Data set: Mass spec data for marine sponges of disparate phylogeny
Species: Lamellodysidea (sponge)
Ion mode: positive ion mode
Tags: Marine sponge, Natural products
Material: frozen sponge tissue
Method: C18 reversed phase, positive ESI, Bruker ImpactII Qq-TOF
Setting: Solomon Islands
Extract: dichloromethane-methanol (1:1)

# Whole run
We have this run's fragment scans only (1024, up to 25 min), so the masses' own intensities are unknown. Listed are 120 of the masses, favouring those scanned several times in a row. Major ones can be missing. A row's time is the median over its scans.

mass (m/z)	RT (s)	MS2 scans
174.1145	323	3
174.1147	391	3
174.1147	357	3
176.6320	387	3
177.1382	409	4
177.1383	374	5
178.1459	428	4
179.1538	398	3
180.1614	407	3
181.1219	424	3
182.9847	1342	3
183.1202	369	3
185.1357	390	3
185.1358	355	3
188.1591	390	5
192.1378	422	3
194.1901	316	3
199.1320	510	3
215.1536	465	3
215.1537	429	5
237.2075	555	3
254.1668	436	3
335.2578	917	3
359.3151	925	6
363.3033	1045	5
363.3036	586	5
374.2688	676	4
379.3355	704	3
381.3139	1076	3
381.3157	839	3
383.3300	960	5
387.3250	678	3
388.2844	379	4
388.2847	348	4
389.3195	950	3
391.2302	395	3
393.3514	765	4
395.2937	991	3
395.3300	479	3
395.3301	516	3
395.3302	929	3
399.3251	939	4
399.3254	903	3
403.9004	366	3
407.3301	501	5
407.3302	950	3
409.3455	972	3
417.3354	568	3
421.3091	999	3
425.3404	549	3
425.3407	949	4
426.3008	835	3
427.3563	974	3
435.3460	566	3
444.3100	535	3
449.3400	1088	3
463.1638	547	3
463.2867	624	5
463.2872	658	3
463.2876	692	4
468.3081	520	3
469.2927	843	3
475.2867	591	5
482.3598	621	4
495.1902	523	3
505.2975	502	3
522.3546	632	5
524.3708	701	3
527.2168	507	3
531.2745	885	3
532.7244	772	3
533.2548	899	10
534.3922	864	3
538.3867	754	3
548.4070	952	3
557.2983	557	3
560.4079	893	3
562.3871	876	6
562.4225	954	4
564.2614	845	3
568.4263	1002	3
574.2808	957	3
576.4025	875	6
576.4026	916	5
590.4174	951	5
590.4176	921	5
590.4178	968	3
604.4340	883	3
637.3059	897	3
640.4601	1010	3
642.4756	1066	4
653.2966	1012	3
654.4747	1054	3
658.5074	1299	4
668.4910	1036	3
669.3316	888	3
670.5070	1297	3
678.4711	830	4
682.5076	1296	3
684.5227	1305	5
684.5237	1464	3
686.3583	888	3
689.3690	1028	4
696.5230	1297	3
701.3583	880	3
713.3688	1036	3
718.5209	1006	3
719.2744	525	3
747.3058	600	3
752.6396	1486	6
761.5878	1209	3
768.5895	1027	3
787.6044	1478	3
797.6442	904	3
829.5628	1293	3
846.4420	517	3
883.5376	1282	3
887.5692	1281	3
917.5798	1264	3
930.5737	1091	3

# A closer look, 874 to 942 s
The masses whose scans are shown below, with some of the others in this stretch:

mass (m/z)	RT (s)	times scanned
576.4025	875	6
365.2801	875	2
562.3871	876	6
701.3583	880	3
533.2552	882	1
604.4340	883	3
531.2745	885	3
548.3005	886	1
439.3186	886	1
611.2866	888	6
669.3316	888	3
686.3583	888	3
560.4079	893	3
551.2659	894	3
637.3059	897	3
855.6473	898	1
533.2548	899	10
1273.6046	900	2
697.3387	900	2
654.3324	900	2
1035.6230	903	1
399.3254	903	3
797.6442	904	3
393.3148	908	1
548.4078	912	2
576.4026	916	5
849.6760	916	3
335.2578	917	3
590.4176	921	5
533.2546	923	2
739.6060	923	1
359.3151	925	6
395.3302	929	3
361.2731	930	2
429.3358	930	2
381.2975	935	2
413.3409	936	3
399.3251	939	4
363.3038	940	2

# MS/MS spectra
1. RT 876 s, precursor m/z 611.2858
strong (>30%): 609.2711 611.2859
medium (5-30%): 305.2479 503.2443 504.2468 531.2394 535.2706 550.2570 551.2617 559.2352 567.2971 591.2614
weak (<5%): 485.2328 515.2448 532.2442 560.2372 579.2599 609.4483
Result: Tentative composition C35H39N4O6+.

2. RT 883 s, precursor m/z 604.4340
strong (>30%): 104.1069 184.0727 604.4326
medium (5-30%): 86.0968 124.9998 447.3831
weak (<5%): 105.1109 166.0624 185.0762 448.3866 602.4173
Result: Fragments are those of a lysophosphatidylcholine. Mass fits LPC 24:2, C32H62NO7P, as [M+H]+.
Peak formulas, by exact mass: 604.4326 = precursor; 447.3831 = C29H51O3+; 184.0727 = C5H15NO4P+; 124.9998 = C2H6O4P+; 104.1069 = C5H14NO+; 86.0968 = C5H12N+

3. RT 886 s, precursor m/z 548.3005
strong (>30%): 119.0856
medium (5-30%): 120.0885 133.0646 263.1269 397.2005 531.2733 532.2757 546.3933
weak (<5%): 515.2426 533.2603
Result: Ion C33H42NO6+, likely [M+NH4]+ of C33H38O6; structure open. A better scan would help confirm this.
Peak formulas, by exact mass: 531.2733 = C33H39O6+ loss of NH3; 397.2005 = C24H29O5+ loss of C9H13NO; 263.1269 = C15H19O4+; 133.0646 = C9H9O+; 119.0856 = C9H11+

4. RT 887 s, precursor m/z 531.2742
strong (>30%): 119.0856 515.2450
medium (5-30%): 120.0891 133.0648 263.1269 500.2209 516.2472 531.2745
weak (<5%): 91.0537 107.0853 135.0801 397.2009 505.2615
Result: Elutes with scan 3, and the two masses fit one molecule, C33H38O6, as [M+NH4]+ there and [M+H]+ here. So this ion is probably C33H39O6+.
Peak formulas, by exact mass: 531.2745 = precursor; 515.2450 = C32H35O6+ loss of CH4; 263.1269 = C15H19O4+; 133.0648 = C9H9O+; 119.0856 = C9H11+

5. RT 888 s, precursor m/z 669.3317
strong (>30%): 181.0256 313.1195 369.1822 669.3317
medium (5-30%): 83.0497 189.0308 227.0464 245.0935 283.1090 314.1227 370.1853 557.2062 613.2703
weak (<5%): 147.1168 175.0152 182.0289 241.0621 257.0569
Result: Tentative composition C34H55O9P2+.
Peak formulas, by exact mass: 669.3317 = precursor; 613.2703 = C30H47O9P2+ loss of C4H8; 557.2062 = C26H39O9P2+ loss of C8H16; 369.1822 = C19H30O5P+; 313.1195 = C15H22O5P+; 283.1090 = C14H20O4P+; 257.0569 = C11H14O5P+; 245.0935 = C11H18O4P+; 241.0621 = C11H14O4P+; 227.0464 = C10H12O4P+; 189.0308 = C7H10O4P+; 181.0256 = C5H10O5P+; 175.0152 = C6H8O4P+; 147.1168 = C11H15+; 83.0497 = C5H7O+

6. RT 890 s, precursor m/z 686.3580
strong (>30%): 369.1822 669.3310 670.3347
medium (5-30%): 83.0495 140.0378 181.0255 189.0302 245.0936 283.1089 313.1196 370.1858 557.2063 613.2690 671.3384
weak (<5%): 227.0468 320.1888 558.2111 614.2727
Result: Ion C34H58NO9P2+, likely [M+NH4]+ of C34H54O9P2; structure open.
Peak formulas, by exact mass: 669.3310 = C34H55O9P2+ loss of NH3; 613.2690 = C30H47O9P2+ loss of C4H11N; 557.2063 = C26H39O9P2+ loss of C8H19N; 369.1822 = C19H30O5P+; 313.1196 = C15H22O5P+; 283.1089 = C14H20O4P+; 245.0936 = C11H18O4P+; 227.0468 = C10H12O4P+; 189.0302 = C7H10O4P+; 181.0255 = C5H10O5P+; 83.0495 = C5H7O+

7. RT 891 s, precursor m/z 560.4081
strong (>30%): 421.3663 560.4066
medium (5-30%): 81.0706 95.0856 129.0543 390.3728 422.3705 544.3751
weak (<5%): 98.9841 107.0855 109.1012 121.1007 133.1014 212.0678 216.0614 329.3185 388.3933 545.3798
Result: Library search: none. No formula scored well. Small ions: 133.1014 C10H13+, 121.1007 C9H13+, 109.1012 C8H13+, 107.0855 C8H11+, 95.0856 C7H11+, 81.0706 C6H9+.

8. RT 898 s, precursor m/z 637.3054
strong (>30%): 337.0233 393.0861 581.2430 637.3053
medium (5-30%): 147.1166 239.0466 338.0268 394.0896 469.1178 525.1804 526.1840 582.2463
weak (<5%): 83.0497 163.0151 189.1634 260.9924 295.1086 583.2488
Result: Tentative composition C33H51O8P2+.
Structure candidates for C33H50O8P2 [M+H]+, most likely first: CC(C)(C)c1ccc(OP2(=O)OCC3(CO2)COP(=O)(Oc2ccc(C(C)(C)C)cc2C(C)(C)C)OC3)c(C(C)(C)C)c1 (0.47); something else (0.53)
Peak formulas, by exact mass: 637.3053 = precursor; 581.2430 = C29H43O8P2+ loss of C4H8; 525.1804 = C25H35O8P2+ loss of C8H16; 469.1178 = C21H27O8P2+ loss of C12H24; 393.0861 = C15H23O8P2+; 337.0233 = C11H15O8P2+; 295.1086 = C15H20O4P+; 239.0466 = C11H12O4P+; 163.0151 = C5H8O4P+; 147.1166 = C11H15+; 83.0497 = C5H7O+

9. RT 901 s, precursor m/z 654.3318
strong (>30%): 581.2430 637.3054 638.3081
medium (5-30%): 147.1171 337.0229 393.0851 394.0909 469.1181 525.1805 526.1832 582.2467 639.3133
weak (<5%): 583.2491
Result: Tentative composition C33H54NO8P2+. This spectrum alone may not be enough to confirm it.
Structure candidates for C33H50O8P2 [M+NH4]+, most likely first: CC(C)(C)c1ccc(OP2(=O)OCC3(CO2)COP(=O)(Oc2ccc(C(C)(C)C)cc2C(C)(C)C)OC3)c(C(C)(C)C)c1 (0.34); something else (0.66)
Peak formulas, by exact mass: 637.3054 = C33H51O8P2+ loss of NH3; 581.2430 = C29H43O8P2+ loss of C4H11N; 525.1805 = C25H35O8P2+ loss of C8H19N; 469.1181 = C21H27O8P2+ loss of C12H27N; 393.0851 = C15H23O8P2+; 337.0229 = C11H15O8P2+; 147.1171 = C11H15+

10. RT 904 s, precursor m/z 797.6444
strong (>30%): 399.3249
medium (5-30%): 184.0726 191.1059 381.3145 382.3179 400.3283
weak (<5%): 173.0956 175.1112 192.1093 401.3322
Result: Tentative composition C54H85O4+. Another ion of the same compound would help confirm this.
Peak formulas, by exact mass: 399.3249 = C27H43O2+; 381.3145 = C27H41O+; 191.1059 = C12H15O2+; 175.1112 = C12H15O+

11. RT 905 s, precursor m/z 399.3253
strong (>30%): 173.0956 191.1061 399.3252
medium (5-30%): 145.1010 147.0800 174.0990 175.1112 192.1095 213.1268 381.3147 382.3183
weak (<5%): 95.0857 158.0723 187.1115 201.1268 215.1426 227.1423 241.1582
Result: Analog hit: Ergosterol peroxide | CC(C)C(C)C=CC(C)C1CCC2C1(C)CCC1C23C=CC2(CC(O)CCC12C)OO3 | [M+H-H2O]+ | delta -12.0000 | -C. That gives C27H43O2+. The scaffold is a hypothesis.
Peak formulas, by exact mass: 399.3252 = precursor; 381.3147 = C27H41O+ loss of H2O; 241.1582 = C17H21O+ loss of C10H22O; 227.1423 = C16H19O+ loss of C11H24O; 215.1426 = C15H19O+ loss of C12H24O; 213.1268 = C15H17O+ loss of C12H26O; 201.1268 = C14H17O+ loss of C13H26O; 191.1061 = C12H15O2+; 187.1115 = C13H15O+; 175.1112 = C12H15O+; 173.0956 = C12H13O+; 147.0800 = C10H11O+; 145.1010 = C11H13+; 95.0857 = C7H11+

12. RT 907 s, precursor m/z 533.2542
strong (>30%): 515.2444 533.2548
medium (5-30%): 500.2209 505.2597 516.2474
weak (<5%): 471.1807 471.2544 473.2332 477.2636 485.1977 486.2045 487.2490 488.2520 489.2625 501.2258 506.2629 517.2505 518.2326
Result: Tentative composition C33H33N4O3+.
Peak formulas, by exact mass: 533.2548 = precursor; 515.2444 = C33H31N4O2+ loss of H2O; 505.2597 = C32H33N4O2+ loss of CO; 500.2209 = C32H28N4O2+•; 487.2490 = C32H31N4O+ loss of CH2O2; 471.2544 = C32H31N4+ loss of CH2O3

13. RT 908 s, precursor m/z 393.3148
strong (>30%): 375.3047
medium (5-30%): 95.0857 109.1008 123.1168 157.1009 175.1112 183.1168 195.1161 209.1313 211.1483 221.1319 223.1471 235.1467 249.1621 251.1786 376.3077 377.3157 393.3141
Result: Tentative composition C28H41O+.
Peak formulas, by exact mass: 393.3141 = precursor; 375.3047 = C28H39+ loss of H2O; 251.1786 = C19H23+ loss of C9H18O; 249.1621 = C19H21+ loss of C9H20O; 235.1467 = C18H19+ loss of C10H22O; 223.1471 = C17H19+ loss of C11H22O; 221.1319 = C17H17+ loss of C11H24O; 211.1483 = C16H19+ loss of C12H22O; 209.1313 = C16H17+ loss of C12H24O; 195.1161 = C15H15+ loss of C13H26O; 183.1168 = C14H15+; 175.1112 = C12H15O+; 157.1009 = C12H13+; 123.1168 = C9H15+; 109.1008 = C8H13+; 95.0857 = C7H11+

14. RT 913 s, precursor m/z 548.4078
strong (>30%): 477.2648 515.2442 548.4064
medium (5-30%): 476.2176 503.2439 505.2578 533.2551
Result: Tentative composition C29H59NO6P+. A better scan would help confirm this. Some main peaks are unassigned, so the spectrum may be mixed.

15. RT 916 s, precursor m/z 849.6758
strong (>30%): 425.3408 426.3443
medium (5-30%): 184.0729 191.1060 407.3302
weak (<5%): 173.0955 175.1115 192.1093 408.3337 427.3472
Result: Tentative composition C58H89O4+.
Peak formulas, by exact mass: 425.3408 = C29H45O2+; 407.3302 = C29H43O+; 191.1060 = C12H15O2+

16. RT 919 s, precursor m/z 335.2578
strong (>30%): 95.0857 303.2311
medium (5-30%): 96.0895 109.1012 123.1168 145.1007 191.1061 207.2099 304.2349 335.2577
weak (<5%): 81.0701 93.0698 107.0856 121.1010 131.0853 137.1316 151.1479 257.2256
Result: Ion C21H35O3+, likely [M+H]+ of C21H34O3; structure open.
Structure candidates for C21H34O3 [M+H]+, most likely first: COC12CCC3(C)C(CCC3C(C)CCCC(C)C)C1=CC(=O)O2 (in silico) (0.12); something else (0.88)
Peak formulas, by exact mass: 335.2577 = precursor; 303.2311 = C20H31O2+ loss of CH4O; 207.2099 = C15H27+ loss of C6H8O3; 191.1061 = C12H15O2+ loss of C9H20O; 145.1007 = C11H13+ loss of C10H22O3; 131.0853 = C10H11+; 123.1168 = C9H15+; 109.1012 = C8H13+; 107.0856 = C8H11+; 95.0857 = C7H11+

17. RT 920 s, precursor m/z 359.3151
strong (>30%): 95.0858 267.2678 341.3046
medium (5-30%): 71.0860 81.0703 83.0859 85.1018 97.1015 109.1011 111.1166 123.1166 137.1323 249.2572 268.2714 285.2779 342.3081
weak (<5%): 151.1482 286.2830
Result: Level 3: C21H42O4 | [M+H]+ | MG 18:0 or isomer.
Peak formulas, by exact mass: 341.3046 = C21H41O3+ loss of H2O; 285.2779 = C18H37O2+ loss of C3H6O2; 267.2678 = C18H35O+ loss of C3H8O3; 249.2572 = C18H33+; 151.1482 = C11H19+; 137.1323 = C10H17+; 123.1166 = C9H15+; 111.1166 = C8H15+; 109.1011 = C8H13+; 97.1015 = C7H13+; 95.0858 = C7H11+; 85.1018 = C6H13+; 83.0859 = C6H11+; 81.0703 = C6H9+; 71.0860 = C5H11+

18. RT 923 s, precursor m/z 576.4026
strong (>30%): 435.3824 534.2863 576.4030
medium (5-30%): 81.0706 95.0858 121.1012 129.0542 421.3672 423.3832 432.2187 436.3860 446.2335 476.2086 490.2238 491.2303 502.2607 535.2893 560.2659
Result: Tentative composition C30H59NO7P+.
Peak formulas, by exact mass: 576.4030 = precursor; 435.3824 = C28H51O3+ loss of C2H8NO4P; 423.3832 = C27H51O3+ loss of C3H8NO4P; 421.3672 = C27H49O3+ loss of C3H10NO4P; 129.0542 = C6H9O3+; 121.1012 = C9H13+; 95.0858 = C7H11+; 81.0706 = C6H9+

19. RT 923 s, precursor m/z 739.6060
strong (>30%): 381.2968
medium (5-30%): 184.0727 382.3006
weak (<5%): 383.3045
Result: Comes out with scan 17, and together they fit one molecule, C21H42O4, as [M+H]+ there and [2M+Na]+ here. The ion is then C42H84NaO8+.
Peak formulas, by exact mass: 381.2968 = C21H42NaO4+

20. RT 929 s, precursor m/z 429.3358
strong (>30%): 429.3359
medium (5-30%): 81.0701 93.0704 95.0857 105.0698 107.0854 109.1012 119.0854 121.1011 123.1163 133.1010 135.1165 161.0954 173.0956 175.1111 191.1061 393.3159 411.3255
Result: Tentatively Ergosterol peroxide, CC(C)C(C)C=CC(C)C1CCC2C1(C)CCC1C23C=CC2(CC(O)CCC12C)OO3 or a related isomer (C28H44O3, [M+H]+). Class: Steroids and steroid derivatives.
Structure candidates for C28H44O3 [M+H]+, most likely first: Ergosterol peroxide, CC(C)C(C)C=CC(C)C1CCC2C1(C)CCC1C23C=CC2(CC(O)CCC12C)OO3 (0.27); CC(C)CC=CC(C)C1CCC2C1(C)CCC1C23C=CC2(CC(C)(O)CCC12C)OO3 (0.11); Carcinomedin, C=C1C(=O)CC(O)CC1=CC=C1CCCC2(C)C1CCC2C(C)CCC(C)C(C)(C)O (0.06); CC(C)C(C)C=CC(C)C1CCC2(C)C1CCC1C3(C)CCC(O)CC34C=CC12OO4 (0.04); CC(C)CC1CC1C(C)C1CCC2C1(C)CCC1C23C=CC2(CC(O)CCC12C)OO3 (0.03); something else (0.49)
Peak formulas, by exact mass: 429.3359 = precursor; 411.3255 = C28H43O2+ loss of H2O; 393.3159 = C28H41O+ loss of 2 H2O; 191.1061 = C12H15O2+; 175.1111 = C12H15O+; 173.0956 = C12H13O+; 161.0954 = C11H13O+; 135.1165 = C10H15+; 133.1010 = C10H13+; 123.1163 = C9H15+; 121.1011 = C9H13+; 119.0854 = C9H11+; 109.1012 = C8H13+; 107.0854 = C8H11+; 105.0698 = C8H9+; 95.0857 = C7H11+; 93.0704 = C7H9+; 81.0701 = C6H9+

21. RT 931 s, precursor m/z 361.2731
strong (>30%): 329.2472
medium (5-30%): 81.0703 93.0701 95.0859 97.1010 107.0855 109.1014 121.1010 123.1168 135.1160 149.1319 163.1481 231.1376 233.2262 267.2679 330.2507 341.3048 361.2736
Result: Tentative composition C23H37O3+.
Structure candidates for C23H36O3 [M+H]+, most likely first: CCC(C=CC(C)C1CCC2C3=CC(=O)OC3(OC)CCC21C)C(C)C (0.28); something else (0.72)
Peak formulas, by exact mass: 361.2736 = precursor; 329.2472 = C22H33O2+ loss of CH4O; 233.2262 = C17H29+ loss of C6H8O3; 231.1376 = C15H19O2+ loss of C8H18O; 163.1481 = C12H19+ loss of C11H18O3; 149.1319 = C11H17+; 135.1160 = C10H15+; 123.1168 = C9H15+; 121.1010 = C9H13+; 109.1014 = C8H13+; 107.0855 = C8H11+; 97.1010 = C7H13+; 95.0859 = C7H11+; 93.0701 = C7H9+; 81.0703 = C6H9+

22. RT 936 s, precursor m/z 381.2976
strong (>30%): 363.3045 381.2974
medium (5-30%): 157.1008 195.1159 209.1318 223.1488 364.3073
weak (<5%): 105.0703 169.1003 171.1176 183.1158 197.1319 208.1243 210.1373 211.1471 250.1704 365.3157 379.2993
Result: The ion is C21H42NaO4+. Another ion of the same compound would help confirm this.

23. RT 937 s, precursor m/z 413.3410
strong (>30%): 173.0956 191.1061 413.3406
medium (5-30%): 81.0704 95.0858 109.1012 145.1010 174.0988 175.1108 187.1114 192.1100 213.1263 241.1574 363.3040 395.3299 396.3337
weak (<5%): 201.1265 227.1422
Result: Ion C28H45O2+, likely [M+H]+ of C28H44O2; structure open.
Structure candidates for C28H44O2 [M+H]+, most likely first: CC(C)C(C)CCC(C)C1CCC2C3=C(CCC21C)C1(C)CCC(O)CC1=CC3=O (in silico) (0.20); something else (0.80)
Peak formulas, by exact mass: 413.3406 = precursor; 395.3299 = C28H43O+ loss of H2O; 363.3040 = C27H39+; 241.1574 = C17H21O+ loss of C11H24O; 227.1422 = C16H19O+ loss of C12H26O; 213.1263 = C15H17O+; 201.1265 = C14H17O+; 191.1061 = C12H15O2+; 187.1114 = C13H15O+; 175.1108 = C12H15O+; 173.0956 = C12H13O+; 145.1010 = C11H13+; 109.1012 = C8H13+; 95.0858 = C7H11+; 81.0704 = C6H9+

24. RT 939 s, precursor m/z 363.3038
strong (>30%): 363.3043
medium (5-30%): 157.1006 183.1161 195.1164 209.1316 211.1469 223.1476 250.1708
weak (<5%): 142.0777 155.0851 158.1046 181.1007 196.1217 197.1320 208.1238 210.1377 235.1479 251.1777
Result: The ion is C27H39+.
Peak formulas, by exact mass: 363.3043 = precursor; 251.1777 = C19H23+ loss of C8H16; 250.1708 = C19H22+•; 235.1479 = C18H19+ loss of C9H20; 223.1476 = C17H19+ loss of C10H20; 211.1469 = C16H19+ loss of C11H20; 209.1316 = C16H17+ loss of C11H22; 208.1238 = C16H16+•; 197.1320 = C15H17+ loss of C12H22; 195.1164 = C15H15+ loss of C12H24; 183.1161 = C14H15+ loss of C13H24; 181.1007 = C14H13+ loss of C13H26; 157.1006 = C12H13+; 155.0851 = C12H11+; 142.0777 = C11H10+•

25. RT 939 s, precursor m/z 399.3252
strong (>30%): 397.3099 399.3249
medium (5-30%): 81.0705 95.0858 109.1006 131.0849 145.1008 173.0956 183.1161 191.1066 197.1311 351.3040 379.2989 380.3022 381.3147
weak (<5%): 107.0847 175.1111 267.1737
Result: The ion is C27H43O2+. Class: Steroids and steroid derivatives.
Peak formulas, by exact mass: 399.3249 = precursor; 381.3147 = C27H41O+ loss of H2O; 351.3040 = C26H39+ loss of CH4O2; 197.1311 = C15H17+; 191.1066 = C12H15O2+; 183.1161 = C14H15+; 175.1111 = C12H15O+; 173.0956 = C12H13O+; 145.1008 = C11H13+; 131.0849 = C10H11+; 109.1006 = C8H13+; 107.0847 = C8H11+; 95.0858 = C7H11+; 81.0705 = C6H9+

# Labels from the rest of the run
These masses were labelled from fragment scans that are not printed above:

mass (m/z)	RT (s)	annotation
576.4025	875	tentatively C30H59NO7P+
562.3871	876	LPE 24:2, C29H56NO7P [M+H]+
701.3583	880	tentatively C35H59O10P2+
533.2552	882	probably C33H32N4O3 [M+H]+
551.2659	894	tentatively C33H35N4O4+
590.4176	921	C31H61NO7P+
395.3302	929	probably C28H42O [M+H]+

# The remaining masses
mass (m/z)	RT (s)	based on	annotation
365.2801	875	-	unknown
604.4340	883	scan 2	LPC 24:2, C32H62NO7P [M+H]+
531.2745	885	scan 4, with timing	probably [M+H]+ of the molecule that gives 548.3005 (C33H38O6)
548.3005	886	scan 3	probably C33H38O6 [M+NH4]+
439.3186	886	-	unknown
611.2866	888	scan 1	tentatively C35H39N4O6+
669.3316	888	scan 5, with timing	probably [M+H]+ of the molecule that gives 686.3583 (C34H54O9P2)
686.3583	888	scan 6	probably C34H54O9P2 [M+NH4]+
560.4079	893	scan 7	unknown
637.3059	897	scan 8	tentatively C33H51O8P2+
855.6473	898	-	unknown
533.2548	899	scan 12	tentatively C33H33N4O3+
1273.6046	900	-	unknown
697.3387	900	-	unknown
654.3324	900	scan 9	tentatively C33H54NO8P2+
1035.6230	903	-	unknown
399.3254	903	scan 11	C27H43O2+
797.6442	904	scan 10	tentatively C54H85O4+
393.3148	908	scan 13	tentatively C28H41O+
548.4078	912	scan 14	tentatively C29H59NO6P+ (the spectrum may be mixed)
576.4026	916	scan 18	tentatively C30H59NO7P+
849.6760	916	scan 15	tentatively C58H89O4+
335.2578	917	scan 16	probably C21H34O3 [M+H]+
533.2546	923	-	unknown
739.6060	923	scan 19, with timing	probably [2M+Na]+ of the molecule that gives 359.3151 (tentatively MG 18:0 or an isomer)
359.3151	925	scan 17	tentatively MG 18:0 or an isomer, C21H42O4 [M+H]+
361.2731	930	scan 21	tentatively C23H37O3+
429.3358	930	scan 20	tentatively Ergosterol peroxide or an isomer, C28H44O3 [M+H]+
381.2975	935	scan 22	probably C21H42NaO4+
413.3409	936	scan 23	probably C28H44O2 [M+H]+
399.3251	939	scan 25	C27H43O2+
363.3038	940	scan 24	C27H39+

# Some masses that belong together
- At 886 s, 2 masses probably come from one molecule, C33H38O6: 548.3005 [M+NH4]+ and 531.2745 [M+H]+.
- At 888 s, 2 masses probably come from one molecule, C34H54O9P2: 686.3583 [M+NH4]+ and 669.3316 [M+H]+.
- At 925 s, 2 masses probably come from one molecule, tentatively MG 18:0 or an isomer (C21H42O4): 359.3151 [M+H]+ and 739.6060 [2M+Na]+.